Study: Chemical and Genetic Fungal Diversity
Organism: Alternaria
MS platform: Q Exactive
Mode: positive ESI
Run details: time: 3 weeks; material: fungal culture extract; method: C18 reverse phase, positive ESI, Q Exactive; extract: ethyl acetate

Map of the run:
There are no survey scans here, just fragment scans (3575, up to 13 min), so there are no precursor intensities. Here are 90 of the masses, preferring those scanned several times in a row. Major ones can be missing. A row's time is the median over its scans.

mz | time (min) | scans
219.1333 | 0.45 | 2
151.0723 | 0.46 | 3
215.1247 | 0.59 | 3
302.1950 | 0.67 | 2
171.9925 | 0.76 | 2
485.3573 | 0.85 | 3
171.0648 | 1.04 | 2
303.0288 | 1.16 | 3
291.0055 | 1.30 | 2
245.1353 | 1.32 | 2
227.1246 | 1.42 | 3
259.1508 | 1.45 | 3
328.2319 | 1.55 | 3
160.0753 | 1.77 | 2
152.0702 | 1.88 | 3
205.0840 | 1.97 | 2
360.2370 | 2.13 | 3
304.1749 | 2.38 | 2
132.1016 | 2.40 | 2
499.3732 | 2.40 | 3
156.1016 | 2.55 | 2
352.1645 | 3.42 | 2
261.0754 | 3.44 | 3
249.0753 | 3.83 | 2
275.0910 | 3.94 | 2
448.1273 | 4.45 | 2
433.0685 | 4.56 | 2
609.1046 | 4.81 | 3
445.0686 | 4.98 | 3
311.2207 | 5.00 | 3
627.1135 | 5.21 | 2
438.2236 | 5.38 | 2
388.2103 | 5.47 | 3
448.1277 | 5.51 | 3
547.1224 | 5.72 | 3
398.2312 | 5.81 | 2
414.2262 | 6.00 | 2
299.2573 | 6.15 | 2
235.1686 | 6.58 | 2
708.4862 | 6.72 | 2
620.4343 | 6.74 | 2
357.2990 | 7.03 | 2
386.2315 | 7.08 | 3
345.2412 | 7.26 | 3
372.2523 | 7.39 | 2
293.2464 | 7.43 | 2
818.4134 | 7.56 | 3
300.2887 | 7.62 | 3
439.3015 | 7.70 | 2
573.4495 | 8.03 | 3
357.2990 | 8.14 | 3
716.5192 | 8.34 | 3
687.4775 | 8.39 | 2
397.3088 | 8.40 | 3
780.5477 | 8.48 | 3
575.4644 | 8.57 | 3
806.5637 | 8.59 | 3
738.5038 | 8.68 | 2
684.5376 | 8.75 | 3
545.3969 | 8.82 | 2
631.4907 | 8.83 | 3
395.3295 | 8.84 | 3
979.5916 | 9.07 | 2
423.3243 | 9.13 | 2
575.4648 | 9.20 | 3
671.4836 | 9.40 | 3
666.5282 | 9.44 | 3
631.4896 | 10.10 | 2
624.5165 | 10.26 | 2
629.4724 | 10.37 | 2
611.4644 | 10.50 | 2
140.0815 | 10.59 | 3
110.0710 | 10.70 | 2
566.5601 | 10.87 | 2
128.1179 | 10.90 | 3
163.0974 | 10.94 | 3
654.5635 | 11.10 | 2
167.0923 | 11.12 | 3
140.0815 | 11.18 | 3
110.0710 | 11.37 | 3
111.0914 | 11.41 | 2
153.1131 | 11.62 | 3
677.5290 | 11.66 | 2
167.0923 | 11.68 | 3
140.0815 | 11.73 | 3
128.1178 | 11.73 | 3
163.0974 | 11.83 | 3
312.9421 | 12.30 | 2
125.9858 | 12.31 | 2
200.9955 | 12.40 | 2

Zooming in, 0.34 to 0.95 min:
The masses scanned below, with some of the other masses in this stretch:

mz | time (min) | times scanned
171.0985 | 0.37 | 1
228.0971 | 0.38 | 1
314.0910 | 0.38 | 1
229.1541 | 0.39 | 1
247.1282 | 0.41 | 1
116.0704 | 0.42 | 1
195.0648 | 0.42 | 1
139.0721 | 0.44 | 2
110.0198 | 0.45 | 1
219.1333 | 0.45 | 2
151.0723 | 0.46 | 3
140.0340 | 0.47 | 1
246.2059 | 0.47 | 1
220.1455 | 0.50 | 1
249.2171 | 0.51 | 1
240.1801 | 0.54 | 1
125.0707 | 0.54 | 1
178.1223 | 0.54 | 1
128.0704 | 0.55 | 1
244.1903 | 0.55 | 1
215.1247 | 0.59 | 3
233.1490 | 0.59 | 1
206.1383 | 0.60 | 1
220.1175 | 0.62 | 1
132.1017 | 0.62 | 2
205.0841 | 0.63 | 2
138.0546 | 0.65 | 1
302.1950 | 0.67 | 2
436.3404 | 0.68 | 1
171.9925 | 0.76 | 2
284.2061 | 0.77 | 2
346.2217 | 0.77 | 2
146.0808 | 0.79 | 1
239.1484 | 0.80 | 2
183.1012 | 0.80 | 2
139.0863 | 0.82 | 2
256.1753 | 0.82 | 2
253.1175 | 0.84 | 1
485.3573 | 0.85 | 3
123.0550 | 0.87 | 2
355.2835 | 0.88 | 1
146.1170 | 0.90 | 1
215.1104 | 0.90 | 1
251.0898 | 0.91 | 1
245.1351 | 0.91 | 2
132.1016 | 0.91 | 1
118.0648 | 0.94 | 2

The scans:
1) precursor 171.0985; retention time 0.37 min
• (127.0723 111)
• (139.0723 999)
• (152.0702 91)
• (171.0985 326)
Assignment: Likely 2-N-(methoxymethyl)-1,3,5-triazine-2,4,6-triamine, COCNc1nc(N)nc(N)n1 (C5H10N6O, [M+H]+). Class: Triazines.
Possible structures for C5H10N6O [M+H]+ (probability):
2-N-(methoxymethyl)-1,3,5-triazine-2,4,6-triamine, COCNc1nc(N)nc(N)n1 73%
other 27%

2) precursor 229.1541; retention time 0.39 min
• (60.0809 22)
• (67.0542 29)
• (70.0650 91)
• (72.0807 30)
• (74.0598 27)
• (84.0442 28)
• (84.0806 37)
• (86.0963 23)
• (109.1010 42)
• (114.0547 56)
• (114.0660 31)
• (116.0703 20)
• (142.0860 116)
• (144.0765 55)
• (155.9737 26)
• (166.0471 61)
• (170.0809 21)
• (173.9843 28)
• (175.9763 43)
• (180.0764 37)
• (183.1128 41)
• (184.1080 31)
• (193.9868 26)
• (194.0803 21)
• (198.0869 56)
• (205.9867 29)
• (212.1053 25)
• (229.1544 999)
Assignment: Tentative composition C11H21N2O3+.
Assigned peaks:
60.0809: C3H10N+
67.0542: C5H7+
70.0650: C4H8N+
72.0807: C4H10N+
74.0598: C3H8NO+
84.0442: C4H6NO+
84.0806: C5H10N+
86.0963: C5H12N+
109.1010: C8H13+
114.0547: C5H8NO2+
116.0703: C5H10NO2+
142.0860: C7H12NO2+ loss of C4H9NO
170.0809: C8H12NO3+ loss of C3H9N
183.1128: C9H15N2O2+ loss of C2H6O
229.1544: C11H21N2O3+ (precursor)

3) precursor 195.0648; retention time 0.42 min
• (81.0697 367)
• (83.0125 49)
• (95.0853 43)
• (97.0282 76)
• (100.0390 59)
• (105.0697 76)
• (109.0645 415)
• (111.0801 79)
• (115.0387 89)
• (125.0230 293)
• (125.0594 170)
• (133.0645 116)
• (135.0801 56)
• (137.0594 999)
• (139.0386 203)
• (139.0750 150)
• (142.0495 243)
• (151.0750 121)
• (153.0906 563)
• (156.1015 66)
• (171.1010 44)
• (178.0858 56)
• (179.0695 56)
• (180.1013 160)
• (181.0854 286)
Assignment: Ion C10H11O4+, likely [M+H]+ of C10H10O4; structure open.
Assigned peaks:
81.0697: C6H9+
83.0125: C4H3O2+
95.0853: C7H11+ loss of C3O4
97.0282: C5H5O2+ loss of C5H6O2
105.0697: C8H9+ loss of C2H2O4
109.0645: C7H9O+ loss of C3H2O3
111.0801: C7H11O+ loss of C3O3
115.0387: C5H7O3+ loss of C5H4O
125.0230: C6H5O3+ loss of C4H6O
125.0594: C7H9O2+ loss of C3H2O2
133.0645: C9H9O+ loss of CH2O3
137.0594: C8H9O2+ loss of C2H2O2
139.0386: C7H7O3+ loss of C3H4O
139.0750: C8H11O2+ loss of C2O2
151.0750: C9H11O2+ loss of CO2

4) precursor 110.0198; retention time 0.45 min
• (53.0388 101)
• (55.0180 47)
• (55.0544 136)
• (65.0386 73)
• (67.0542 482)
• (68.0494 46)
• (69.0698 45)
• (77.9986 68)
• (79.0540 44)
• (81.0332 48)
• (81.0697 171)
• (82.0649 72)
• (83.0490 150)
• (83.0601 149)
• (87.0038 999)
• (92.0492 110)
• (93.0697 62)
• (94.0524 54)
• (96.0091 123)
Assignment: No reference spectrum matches. No formula scored well. By mass alone: 65.0386 C5H5+.

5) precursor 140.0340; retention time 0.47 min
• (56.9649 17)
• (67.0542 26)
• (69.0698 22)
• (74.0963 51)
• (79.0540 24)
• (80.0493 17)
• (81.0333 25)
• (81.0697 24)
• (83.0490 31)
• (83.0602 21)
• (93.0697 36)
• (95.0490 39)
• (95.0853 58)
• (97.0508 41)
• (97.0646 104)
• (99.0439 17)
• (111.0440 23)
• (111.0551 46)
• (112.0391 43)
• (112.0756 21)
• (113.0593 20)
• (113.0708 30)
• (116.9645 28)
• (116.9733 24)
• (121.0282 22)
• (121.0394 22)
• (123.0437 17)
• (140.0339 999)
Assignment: Tentative composition C6H6NO3+. This scan alone may not settle the call.

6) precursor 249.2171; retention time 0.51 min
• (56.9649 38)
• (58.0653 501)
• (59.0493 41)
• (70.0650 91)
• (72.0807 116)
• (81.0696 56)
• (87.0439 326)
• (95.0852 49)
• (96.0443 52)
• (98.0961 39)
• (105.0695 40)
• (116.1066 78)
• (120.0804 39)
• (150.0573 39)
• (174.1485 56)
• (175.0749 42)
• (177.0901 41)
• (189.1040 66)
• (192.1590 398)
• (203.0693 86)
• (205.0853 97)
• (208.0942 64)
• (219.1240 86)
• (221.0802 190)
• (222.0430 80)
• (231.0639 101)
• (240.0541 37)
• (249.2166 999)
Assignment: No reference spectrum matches. No formula scored well. By mass alone: 174.1485 C9H20NO2+, 116.1066 C6H14NO+, 72.0807 C4H10N+, 59.0493 C3H7O+, 58.0653 C3H8N+.

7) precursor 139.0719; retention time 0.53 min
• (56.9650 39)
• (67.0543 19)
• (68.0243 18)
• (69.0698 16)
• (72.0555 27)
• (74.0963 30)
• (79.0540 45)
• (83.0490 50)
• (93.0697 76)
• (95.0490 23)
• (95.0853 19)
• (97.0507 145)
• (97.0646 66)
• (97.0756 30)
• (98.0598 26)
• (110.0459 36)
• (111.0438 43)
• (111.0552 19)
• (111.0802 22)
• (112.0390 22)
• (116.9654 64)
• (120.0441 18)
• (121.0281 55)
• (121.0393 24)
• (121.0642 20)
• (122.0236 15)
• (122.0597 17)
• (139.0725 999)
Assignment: Composition C4H7N6+; not identified further. This scan alone may not settle the call.

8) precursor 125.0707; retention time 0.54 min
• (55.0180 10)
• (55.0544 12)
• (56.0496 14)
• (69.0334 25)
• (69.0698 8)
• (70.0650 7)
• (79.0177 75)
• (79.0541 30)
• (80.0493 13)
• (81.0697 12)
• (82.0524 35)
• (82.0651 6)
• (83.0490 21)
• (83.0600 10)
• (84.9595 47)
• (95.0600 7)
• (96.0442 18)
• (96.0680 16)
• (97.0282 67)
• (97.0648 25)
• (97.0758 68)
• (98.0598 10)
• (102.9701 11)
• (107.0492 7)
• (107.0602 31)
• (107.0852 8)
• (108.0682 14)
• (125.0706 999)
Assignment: Ion C6H9N2O+, likely [M+H]+ of C6H8N2O; structure open.
Assigned peaks:
55.0180: C3H3O+ loss of C3H6N2
55.0544: C4H7+ loss of C2H2N2O
56.0496: C3H6N+ loss of C3H3NO
69.0334: C4H5O+ loss of C2H4N2
69.0698: C5H9+ loss of CN2O
70.0650: C4H8N+ loss of C2HNO
79.0177: C5H3O+ loss of CH6N2
80.0493: C5H6N+ loss of CH3NO
82.0651: C5H8N+ loss of HNCO
83.0490: C5H7O+ loss of CH2N2
83.0600: C4H7N2+ loss of C2H2O
95.0600: C5H7N2+ loss of CH2O
96.0442: C5H6NO+ loss of CH3N
97.0758: C5H9N2+ loss of CO
98.0598: C5H8NO+ loss of HCN
107.0602: C6H7N2+ loss of H2O
108.0682: C6H8N2+•
125.0706: C6H9N2O+ (precursor)

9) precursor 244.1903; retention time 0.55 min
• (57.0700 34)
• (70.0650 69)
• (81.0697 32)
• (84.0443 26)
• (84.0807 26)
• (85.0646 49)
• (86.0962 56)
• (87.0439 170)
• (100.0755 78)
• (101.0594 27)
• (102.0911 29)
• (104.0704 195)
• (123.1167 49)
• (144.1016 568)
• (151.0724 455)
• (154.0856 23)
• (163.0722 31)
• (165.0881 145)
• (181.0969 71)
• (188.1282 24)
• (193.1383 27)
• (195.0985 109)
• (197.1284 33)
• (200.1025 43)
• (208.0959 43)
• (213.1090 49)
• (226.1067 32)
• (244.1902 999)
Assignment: Ion C13H26NO3+, likely [M+H]+ of C13H25NO3; structure open.
Assigned peaks:
57.0700: C4H9+
70.0650: C4H8N+
81.0697: C6H9+
84.0443: C4H6NO+
84.0807: C5H10N+
85.0646: C5H9O+
86.0962: C5H12N+
87.0439: C4H7O2+
100.0755: C5H10NO+
101.0594: C5H9O2+
102.0911: C5H12NO+
104.0704: C4H10NO2+
123.1167: C9H15+
144.1016: C7H14NO2+
188.1282: C9H18NO3+ loss of C4H8
244.1902: C13H26NO3+ (precursor)
Possible structures for C13H25NO3 [M+H]+ (probability):
CC(=O)OCCN1C(C)(C)CC(O)CC1(C)C (in silico) 9%
CC1(C)CC(O)CC(C)(C)N1CCCC(=O)O 3%
other 88%

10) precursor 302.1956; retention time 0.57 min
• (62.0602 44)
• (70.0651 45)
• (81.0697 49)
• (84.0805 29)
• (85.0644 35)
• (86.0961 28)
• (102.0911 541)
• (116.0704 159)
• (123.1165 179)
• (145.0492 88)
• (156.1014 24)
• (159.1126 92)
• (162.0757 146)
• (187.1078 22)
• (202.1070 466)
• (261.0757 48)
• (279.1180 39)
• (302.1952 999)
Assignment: [M+H]+ of C15H27NO5; a weak lead is CC1(C)CC(O)CC(C)(C)N1CCOC(=O)CCC(=O)O or something close to it.
Assigned peaks:
62.0602: C2H8NO+
70.0651: C4H8N+
81.0697: C6H9+
84.0805: C5H10N+
85.0644: C5H9O+
86.0961: C5H12N+
102.0911: C5H12NO+
116.0704: C5H10NO2+
123.1165: C9H15+
145.0492: C6H9O4+
156.1014: C8H14NO2+
162.0757: C6H12NO4+
202.1070: C9H16NO4+
302.1952: C15H28NO5+ (precursor)
Possible structures for C15H27NO5 [M+H]+ (probability):
CC1(C)CC(O)CC(C)(C)N1CCOC(=O)CCC(=O)O 35%
CC1(C)CC(OC(=O)CCC(=O)O)CC(C)(C)N1CCO 5%
CC1(C)CC(O)CC(C)(C)N1CCOC(=O)CCOC=O 3%
other 57%

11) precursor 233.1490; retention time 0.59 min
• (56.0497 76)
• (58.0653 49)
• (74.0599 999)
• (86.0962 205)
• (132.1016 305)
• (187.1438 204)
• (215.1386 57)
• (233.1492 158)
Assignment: Ion C10H21N2O4+, likely [M+H]+ of C10H20N2O4; structure open. Class: Carboxylic acids and derivatives.
Assigned peaks:
56.0497: C3H6N+
58.0653: C3H8N+
74.0599: C3H8NO+
86.0962: C5H12N+
132.1016: C6H14NO2+
187.1438: C9H19N2O2+ loss of CH2O2
215.1386: C10H19N2O3+ loss of H2O
233.1492: C10H21N2O4+ (precursor)

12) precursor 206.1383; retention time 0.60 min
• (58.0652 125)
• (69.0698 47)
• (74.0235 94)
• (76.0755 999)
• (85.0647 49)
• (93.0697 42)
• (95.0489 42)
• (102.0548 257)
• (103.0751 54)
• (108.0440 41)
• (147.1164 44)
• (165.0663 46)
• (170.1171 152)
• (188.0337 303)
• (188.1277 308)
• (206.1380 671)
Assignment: [M+H]+ of C9H19NO4; a weak lead is Dexpanthenol, CC(C)(CO)C(O)C(=O)NCCCO or something close to it.
Assigned peaks:
58.0652: C3H8N+
69.0698: C5H9+
74.0235: C2H4NO2+
76.0755: C3H10NO+
85.0647: C5H9O+
93.0697: C7H9+
95.0489: C6H7O+
102.0548: C4H8NO2+
103.0751: C5H11O2+
108.0440: C6H6NO+
170.1171: C9H16NO2+ loss of 2 H2O
188.1277: C9H18NO3+ loss of H2O
206.1380: C9H20NO4+ (precursor)
Possible structures for C9H19NO4 [M+H]+ (probability):
Dexpanthenol, CC(C)(CO)C(O)C(=O)NCCCO 26%
other 74%

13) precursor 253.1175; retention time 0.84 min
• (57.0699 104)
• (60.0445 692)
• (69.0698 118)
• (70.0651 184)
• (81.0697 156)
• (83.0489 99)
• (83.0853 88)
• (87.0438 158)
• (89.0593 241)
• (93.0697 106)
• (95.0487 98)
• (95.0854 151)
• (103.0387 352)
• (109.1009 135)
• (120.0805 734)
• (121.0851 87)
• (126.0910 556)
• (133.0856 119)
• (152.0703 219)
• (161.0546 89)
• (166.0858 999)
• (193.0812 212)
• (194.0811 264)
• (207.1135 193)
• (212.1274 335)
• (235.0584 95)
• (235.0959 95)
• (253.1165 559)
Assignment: Likely Ser-phe, NC(CO)C(=O)NC(Cc1ccccc1)C(=O)O or a close isomer (C12H16N2O4, [M+H]+). Class: Carboxylic acids and derivatives.
Assigned peaks:
57.0699: C4H9+
60.0445: C2H6NO+
69.0698: C5H9+
70.0651: C4H8N+
81.0697: C6H9+
83.0489: C5H7O+
83.0853: C6H11+
87.0438: C4H7O2+
89.0593: C4H9O2+
93.0697: C7H9+
95.0487: C6H7O+
95.0854: C7H11+
103.0387: C4H7O3+
109.1009: C8H13+
120.0805: C8H10N+
126.0910: C7H12NO+
133.0856: C6H13O3+
152.0703: C8H10NO2+
161.0546: C5H9N2O4+ loss of C7H8
166.0858: C9H12NO2+ loss of C3H5NO2
194.0811: C10H12NO3+ loss of C2H5NO
253.1165: C12H17N2O4+ (precursor)

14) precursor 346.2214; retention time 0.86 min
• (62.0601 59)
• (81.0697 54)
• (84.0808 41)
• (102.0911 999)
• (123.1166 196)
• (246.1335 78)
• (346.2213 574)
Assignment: Ion C17H32NO6+, likely [M+H]+ of C17H31NO6; structure open.
Assigned peaks:
62.0601: C2H8NO+
81.0697: C6H9+
84.0808: C5H10N+
102.0911: C5H12NO+
123.1166: C9H15+
246.1335: C11H20NO5+
346.2213: C17H32NO6+ (precursor)

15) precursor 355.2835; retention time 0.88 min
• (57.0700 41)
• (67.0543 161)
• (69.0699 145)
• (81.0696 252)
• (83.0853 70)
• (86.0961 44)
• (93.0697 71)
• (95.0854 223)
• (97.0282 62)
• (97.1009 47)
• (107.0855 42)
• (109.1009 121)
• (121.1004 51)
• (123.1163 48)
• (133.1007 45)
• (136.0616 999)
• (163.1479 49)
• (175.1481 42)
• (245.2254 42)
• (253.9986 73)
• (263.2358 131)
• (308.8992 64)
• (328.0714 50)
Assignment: Composition C21H39O4+; not identified further.
Assigned peaks:
57.0700: C4H9+
67.0543: C5H7+
69.0699: C5H9+
81.0696: C6H9+
83.0853: C6H11+
93.0697: C7H9+
95.0854: C7H11+
97.0282: C5H5O2+
97.1009: C7H13+
107.0855: C8H11+
109.1009: C8H13+
123.1163: C9H15+
133.1007: C10H13+
163.1479: C12H19+
175.1481: C13H19+
245.2254: C18H29+
263.2358: C18H31O+ loss of C3H8O3

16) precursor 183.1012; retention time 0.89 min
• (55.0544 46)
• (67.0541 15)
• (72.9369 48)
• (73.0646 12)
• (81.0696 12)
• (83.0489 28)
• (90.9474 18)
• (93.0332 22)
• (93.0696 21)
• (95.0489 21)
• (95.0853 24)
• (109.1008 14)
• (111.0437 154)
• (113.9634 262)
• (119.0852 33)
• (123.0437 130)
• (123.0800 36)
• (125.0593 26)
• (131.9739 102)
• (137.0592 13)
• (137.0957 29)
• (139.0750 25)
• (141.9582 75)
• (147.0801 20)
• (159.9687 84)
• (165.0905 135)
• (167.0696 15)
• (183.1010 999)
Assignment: Ion C10H15O3+, likely [M+H]+ of C10H14O3; structure open.
Assigned peaks:
55.0544: C4H7+
67.0541: C5H7+
73.0646: C4H9O+
81.0696: C6H9+
83.0489: C5H7O+
93.0332: C6H5O+ loss of C4H10O2
93.0696: C7H9+ loss of C3H6O3
95.0489: C6H7O+ loss of C4H8O2
95.0853: C7H11+ loss of C3H4O3
109.1008: C8H13+ loss of C2H2O3
111.0437: C6H7O2+ loss of C4H8O
119.0852: C9H11+ loss of CH2O2 + H2O
123.0437: C7H7O2+ loss of C3H8O
123.0800: C8H11O+ loss of C2H4O2
125.0593: C7H9O2+ loss of C3H6O
137.0592: C8H9O2+ loss of C2H6O
137.0957: C9H13O+ loss of CH2O2
139.0750: C8H11O2+ loss of C2H4O
147.0801: C10H11O+ loss of 2 H2O
165.0905: C10H13O2+ loss of H2O
167.0696: C9H11O3+ loss of CH4
183.1010: C10H15O3+ (precursor)

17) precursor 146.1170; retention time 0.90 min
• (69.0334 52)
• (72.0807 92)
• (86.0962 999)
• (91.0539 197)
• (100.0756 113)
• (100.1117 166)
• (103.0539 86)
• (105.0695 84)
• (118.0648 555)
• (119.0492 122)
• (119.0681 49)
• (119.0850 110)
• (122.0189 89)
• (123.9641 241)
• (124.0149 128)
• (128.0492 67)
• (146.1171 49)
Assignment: Composition C7H16NO2+; not identified further.

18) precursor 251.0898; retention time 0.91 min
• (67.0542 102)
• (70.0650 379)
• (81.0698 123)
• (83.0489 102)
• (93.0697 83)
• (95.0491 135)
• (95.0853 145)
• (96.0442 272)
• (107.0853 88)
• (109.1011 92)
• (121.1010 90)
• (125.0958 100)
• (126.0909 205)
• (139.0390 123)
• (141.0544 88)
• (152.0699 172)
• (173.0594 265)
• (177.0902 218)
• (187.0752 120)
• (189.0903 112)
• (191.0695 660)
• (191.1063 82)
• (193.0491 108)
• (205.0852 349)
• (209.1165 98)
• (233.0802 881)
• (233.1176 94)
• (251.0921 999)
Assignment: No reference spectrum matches. No formula scored well. Precursor loses H2O to 233.0802, CH2O2 to 205.0852, C2H4O2 to 191.0695, C2H2O3 to 177.0902. By mass alone: 141.0544 C7H9O3+, 139.0390 C7H7O3+, 125.0958 C8H13O+, 109.1011 C8H13+, 107.0853 C8H11+, 96.0442 C5H6NO+, 95.0853 C7H11+, 95.0491 C6H7O+, 93.0697 C7H9+, 83.0489 C5H7O+, 81.0698 C6H9+, 70.0650 C4H8N+, 67.0542 C5H7+. Commonly read as 70.0650 (proline immonium), though other structures fit.

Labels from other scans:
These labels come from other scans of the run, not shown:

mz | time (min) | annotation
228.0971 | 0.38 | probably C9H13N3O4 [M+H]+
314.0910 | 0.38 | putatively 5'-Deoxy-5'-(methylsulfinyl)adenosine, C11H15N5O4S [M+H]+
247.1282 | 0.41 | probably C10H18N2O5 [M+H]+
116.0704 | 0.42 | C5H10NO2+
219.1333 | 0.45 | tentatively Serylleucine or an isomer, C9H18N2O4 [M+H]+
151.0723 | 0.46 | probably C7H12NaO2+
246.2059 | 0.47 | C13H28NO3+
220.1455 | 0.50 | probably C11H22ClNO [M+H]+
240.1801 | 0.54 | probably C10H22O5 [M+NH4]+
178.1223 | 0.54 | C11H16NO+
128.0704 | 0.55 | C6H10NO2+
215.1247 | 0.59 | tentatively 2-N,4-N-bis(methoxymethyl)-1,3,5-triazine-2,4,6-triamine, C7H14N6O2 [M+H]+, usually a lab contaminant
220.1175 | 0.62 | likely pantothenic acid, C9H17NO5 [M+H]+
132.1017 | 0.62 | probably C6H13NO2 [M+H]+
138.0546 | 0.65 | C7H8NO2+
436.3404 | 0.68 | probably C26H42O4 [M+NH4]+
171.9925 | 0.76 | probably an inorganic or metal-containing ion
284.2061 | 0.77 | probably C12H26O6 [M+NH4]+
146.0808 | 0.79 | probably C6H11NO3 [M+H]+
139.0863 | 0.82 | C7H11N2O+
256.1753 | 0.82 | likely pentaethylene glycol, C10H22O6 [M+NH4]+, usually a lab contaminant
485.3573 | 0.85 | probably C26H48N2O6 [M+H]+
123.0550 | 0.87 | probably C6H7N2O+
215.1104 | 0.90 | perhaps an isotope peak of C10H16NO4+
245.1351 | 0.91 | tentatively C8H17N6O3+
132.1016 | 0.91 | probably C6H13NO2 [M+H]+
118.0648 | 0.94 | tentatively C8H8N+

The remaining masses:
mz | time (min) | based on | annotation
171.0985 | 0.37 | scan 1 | likely 2-N-(methoxymethyl)-1,3,5-triazine-2,4,6-triamine, C5H10N6O [M+H]+
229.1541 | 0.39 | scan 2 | tentatively C11H21N2O3+
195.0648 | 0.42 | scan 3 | probably C10H10O4 [M+H]+
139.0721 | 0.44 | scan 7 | probably C4H7N6+
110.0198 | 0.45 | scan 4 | unknown
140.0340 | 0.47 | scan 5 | tentatively C6H6NO3+
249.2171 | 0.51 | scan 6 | unknown
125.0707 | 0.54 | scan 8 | probably C6H8N2O [M+H]+
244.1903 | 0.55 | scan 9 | probably C13H25NO3 [M+H]+
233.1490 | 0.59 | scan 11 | probably C10H20N2O4 [M+H]+
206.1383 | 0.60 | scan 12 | tentatively Dexpanthenol or an isomer, C9H19NO4 [M+H]+
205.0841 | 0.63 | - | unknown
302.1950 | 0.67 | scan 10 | tentatively CC1(C)CC(O)CC(C)(C)N1CCOC(=O)CCC(=O)O or an isomer, C15H27NO5 [M+H]+, usually a lab contaminant
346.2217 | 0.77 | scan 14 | probably C17H31NO6 [M+H]+
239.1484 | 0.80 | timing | probably [M+H]+ of the molecule that gives 256.1753 (likely pentaethylene glycol), usually a lab contaminant
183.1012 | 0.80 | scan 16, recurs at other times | probably C10H14O3 [M+H]+ (perhaps background, or a peak's tail)
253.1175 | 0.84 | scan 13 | likely Ser-phe or an isomer, C12H16N2O4 [M+H]+
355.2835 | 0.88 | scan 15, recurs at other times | C21H39O4+ (perhaps background, or a peak's tail)
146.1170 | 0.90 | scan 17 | probably C7H16NO2+
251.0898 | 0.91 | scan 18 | unknown

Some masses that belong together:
- At 0.82 min, 2 masses probably come from one molecule, likely pentaethylene glycol (C10H22O6), usually a lab contaminant: 256.1753 [M+NH4]+ and 239.1484 [M+H]+.